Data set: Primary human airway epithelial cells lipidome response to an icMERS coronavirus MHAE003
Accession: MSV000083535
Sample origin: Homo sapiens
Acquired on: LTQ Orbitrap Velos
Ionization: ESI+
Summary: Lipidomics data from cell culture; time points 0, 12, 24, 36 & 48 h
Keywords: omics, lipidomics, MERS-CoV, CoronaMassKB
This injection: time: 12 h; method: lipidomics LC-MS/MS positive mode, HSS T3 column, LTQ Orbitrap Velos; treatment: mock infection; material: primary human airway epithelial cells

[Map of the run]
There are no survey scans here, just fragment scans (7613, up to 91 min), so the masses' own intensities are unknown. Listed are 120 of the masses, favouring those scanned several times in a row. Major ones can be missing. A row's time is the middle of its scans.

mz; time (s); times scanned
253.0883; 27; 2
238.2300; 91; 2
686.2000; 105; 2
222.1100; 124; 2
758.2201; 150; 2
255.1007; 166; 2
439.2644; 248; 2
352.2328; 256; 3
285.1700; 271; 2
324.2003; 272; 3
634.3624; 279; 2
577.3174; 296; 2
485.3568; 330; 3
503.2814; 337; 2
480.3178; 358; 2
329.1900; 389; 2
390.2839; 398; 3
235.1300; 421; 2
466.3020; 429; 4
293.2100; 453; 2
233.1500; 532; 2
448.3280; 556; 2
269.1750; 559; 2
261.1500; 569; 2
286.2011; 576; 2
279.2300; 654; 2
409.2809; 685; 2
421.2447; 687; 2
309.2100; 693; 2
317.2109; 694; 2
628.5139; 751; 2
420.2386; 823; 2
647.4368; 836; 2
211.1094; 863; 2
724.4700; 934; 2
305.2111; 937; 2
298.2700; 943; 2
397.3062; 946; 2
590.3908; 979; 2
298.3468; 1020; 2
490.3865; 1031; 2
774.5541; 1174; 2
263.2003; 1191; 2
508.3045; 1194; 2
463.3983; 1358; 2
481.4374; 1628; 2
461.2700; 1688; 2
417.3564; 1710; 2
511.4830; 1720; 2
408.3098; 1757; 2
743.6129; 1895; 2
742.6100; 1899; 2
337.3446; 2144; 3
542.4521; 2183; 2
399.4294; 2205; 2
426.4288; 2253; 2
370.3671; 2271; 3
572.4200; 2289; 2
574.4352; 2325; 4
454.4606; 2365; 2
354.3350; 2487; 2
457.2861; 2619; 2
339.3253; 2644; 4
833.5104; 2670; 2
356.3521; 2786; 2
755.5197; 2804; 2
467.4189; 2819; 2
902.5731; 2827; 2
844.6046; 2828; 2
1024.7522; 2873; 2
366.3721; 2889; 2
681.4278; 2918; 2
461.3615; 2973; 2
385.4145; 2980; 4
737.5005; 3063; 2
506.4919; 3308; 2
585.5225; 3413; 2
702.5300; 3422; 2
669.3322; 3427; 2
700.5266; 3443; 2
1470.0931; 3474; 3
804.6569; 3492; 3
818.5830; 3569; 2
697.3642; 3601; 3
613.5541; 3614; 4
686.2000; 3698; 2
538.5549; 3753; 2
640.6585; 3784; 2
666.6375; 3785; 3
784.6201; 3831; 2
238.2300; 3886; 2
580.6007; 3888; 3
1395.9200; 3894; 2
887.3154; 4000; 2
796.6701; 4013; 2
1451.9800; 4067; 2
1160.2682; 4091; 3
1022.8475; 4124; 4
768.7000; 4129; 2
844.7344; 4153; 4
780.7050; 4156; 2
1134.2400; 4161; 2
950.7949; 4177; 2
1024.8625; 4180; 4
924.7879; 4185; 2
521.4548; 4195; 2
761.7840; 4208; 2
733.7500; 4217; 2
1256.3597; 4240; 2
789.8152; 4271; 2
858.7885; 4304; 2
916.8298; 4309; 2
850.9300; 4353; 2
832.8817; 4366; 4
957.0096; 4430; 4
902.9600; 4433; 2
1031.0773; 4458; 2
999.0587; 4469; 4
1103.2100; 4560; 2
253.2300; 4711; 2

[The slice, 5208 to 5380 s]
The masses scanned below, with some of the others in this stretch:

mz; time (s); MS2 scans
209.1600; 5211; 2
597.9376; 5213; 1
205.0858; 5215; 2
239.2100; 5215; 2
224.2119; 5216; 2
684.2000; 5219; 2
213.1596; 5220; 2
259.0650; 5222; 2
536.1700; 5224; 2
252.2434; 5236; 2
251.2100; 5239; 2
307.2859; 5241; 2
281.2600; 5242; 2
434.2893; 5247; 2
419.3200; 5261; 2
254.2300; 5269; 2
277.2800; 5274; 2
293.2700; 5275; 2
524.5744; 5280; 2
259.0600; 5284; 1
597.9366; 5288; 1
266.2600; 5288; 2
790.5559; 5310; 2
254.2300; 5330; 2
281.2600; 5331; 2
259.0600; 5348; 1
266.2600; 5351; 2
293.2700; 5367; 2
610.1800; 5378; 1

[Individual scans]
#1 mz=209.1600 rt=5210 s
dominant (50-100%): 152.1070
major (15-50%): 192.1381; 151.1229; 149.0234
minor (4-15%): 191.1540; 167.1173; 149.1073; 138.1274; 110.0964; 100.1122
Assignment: No confident match or formula.

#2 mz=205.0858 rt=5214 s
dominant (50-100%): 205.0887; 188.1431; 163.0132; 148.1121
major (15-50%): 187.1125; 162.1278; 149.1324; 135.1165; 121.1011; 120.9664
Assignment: No confident match or formula.

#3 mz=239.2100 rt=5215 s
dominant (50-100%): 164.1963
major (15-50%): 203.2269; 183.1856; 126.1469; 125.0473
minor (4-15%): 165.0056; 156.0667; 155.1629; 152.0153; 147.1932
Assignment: Composition C14H27N2O+; not identified further. This scan alone may not settle the call. Much of the strong signal is not assigned to this ion.

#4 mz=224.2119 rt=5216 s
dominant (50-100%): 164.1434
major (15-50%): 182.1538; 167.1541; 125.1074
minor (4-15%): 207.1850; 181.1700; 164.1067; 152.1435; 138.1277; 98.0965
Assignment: C13H26N3+; most likely C13H25N3 as [M+H]+. No structure assigned. (p = 0.87).
Chance of each structure for C13H25N3 [M+H]+:
- CC(C)C1N2CC3(C)CN1CC(C)(C2)C3N: 0.11
- not listed: 0.89
Fragment ions:
- 207.1850 C13H23N2+ (loss of NH3)
- 181.1700 C11H21N2+ (loss of C2H5N)
- 167.1541 C10H19N2+ (loss of C3H7N)
- 164.1434 C11H18N+ (loss of C2H8N2)
- 152.1435 C10H18N+ (loss of C3H8N2)
- 138.1277 C9H16N+ (loss of C4H10N2)
- 125.1074 C7H13N2+ (loss of C6H13N)
- 98.0965 C6H12N+

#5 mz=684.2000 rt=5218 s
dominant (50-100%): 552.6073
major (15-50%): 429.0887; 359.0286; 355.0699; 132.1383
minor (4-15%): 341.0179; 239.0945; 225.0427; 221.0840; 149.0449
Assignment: Reads as siloxane background ion. (p = 0.95)

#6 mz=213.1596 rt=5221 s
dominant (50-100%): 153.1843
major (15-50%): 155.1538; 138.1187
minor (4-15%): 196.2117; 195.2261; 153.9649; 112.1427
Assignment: Composition C11H21N2O2+; not identified further. This scan alone may not settle the call. Much of the strong signal is not assigned to this ion.

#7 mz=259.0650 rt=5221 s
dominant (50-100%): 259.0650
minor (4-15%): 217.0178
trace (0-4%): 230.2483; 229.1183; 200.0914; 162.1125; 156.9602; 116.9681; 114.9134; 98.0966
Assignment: Losses from the precursor: C3H6 to 217.0178.

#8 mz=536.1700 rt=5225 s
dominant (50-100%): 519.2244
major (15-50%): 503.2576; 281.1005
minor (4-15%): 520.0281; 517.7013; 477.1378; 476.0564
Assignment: Reads as siloxane background ion. This scan alone may not settle the call. (p = 0.93)

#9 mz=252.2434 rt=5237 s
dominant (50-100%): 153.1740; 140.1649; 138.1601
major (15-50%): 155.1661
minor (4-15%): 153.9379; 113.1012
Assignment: Composition C15H30N3+; not identified further. This scan alone may not settle the call. Much of the strong signal is not assigned to this ion.

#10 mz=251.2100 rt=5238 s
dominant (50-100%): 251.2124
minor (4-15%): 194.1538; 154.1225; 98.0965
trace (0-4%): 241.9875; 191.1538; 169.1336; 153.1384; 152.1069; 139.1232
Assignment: Formula candidates: C15H27N2O+ 0.77. The first would be C15H26N2O as [M+H]+. Assuming C15H27N2O+: assigned ions: 194.1538 C12H20NO+, 191.1538 C12H19N2+, 169.1336 C9H17N2O+, 154.1225 C9H16NO+, 153.1384 C9H17N2+, 152.1069 C9H14NO+, 139.1232 C8H15N2+, 98.0965 C6H12N+.

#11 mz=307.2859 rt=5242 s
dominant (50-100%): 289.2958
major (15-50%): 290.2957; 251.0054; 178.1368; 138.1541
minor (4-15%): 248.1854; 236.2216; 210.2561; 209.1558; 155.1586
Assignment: Composition C18H35N4+; not identified further. This scan alone may not settle the call. Much of the strong signal is not assigned to this ion.

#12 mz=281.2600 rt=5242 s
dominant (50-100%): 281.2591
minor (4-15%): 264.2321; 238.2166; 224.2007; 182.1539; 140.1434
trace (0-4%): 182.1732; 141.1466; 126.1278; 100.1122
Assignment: C17H33N2O+; most likely C17H32N2O as [M+H]+. No structure assigned. (p = 0.73).
Fragment ions:
- 281.2591 C17H33N2O+ precursor
- 264.2321 C17H30NO+ (loss of NH3)
- 238.2166 C15H28NO+ (loss of C2H5N)
- 224.2007 C14H26NO+ (loss of C3H7N)
- 182.1539 C11H20NO+ (loss of C6H13N)
- 140.1434 C9H18N+
- 126.1278 C8H16N+
- 100.1122 C6H14N+

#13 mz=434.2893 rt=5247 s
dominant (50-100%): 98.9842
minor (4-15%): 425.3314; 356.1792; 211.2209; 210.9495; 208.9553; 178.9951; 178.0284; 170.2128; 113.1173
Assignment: Ion formula probably C25H40NO5+. This scan alone may not settle the call. Much of the strong signal is not assigned to this ion.

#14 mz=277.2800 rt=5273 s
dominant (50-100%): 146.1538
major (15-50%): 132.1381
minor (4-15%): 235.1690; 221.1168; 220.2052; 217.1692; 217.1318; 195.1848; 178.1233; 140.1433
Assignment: No annotation.

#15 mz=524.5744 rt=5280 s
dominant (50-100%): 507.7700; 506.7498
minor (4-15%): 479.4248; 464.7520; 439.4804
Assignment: Ion formula probably C35H74NO+.

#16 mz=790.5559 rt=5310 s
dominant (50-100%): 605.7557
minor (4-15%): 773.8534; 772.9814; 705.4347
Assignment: Composition C42H81NO10P+; not identified further. This scan alone may not settle the call. Much of the strong signal is not assigned to this ion.

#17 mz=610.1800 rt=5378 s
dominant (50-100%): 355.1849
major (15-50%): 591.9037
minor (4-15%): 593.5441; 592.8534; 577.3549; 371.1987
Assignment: Reads as siloxane background ion. This scan alone may not settle the call. (p = 0.80)

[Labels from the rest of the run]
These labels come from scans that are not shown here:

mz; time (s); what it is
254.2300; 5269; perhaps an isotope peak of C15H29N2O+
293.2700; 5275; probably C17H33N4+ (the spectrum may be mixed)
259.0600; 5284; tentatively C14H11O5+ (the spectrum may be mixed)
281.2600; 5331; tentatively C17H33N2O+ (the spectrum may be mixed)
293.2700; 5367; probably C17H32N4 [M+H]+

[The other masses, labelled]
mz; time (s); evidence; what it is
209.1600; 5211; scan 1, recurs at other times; unlabelled (perhaps background, or a peak's tail)
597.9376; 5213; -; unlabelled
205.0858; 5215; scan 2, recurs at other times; unlabelled (perhaps background, or a peak's tail)
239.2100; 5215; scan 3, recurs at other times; probably C14H27N2O+ (the spectrum may be mixed) (perhaps background, or a peak's tail)
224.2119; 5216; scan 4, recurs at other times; probably C13H25N3 [M+H]+ (perhaps background, or a peak's tail)
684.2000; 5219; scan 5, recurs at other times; probably a siloxane background ion (perhaps background, or a peak's tail)
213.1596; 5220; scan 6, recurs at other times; probably C11H21N2O2+ (the spectrum may be mixed) (perhaps background, or a peak's tail)
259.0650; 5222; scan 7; unlabelled
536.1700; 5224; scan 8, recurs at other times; probably a siloxane background ion (perhaps background, or a peak's tail)
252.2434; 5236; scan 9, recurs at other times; probably C15H30N3+ (the spectrum may be mixed) (perhaps background, or a peak's tail)
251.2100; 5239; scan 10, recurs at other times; unlabelled (perhaps background, or a peak's tail)
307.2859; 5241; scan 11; probably C18H35N4+ (the spectrum may be mixed)
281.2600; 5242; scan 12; probably C17H32N2O [M+H]+
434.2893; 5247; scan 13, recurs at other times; tentatively C25H40NO5+ (the spectrum may be mixed) (perhaps background, or a peak's tail)
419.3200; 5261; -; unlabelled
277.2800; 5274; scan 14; unlabelled
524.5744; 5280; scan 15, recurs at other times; tentatively C35H74NO+ (perhaps background, or a peak's tail)
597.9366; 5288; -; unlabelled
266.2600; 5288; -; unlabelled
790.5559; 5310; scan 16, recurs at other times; probably C42H81NO10P+ (the spectrum may be mixed) (perhaps background, or a peak's tail)
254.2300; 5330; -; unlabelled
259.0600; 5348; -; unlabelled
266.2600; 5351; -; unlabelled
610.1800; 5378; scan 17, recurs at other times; probably a siloxane background ion (perhaps background, or a peak's tail)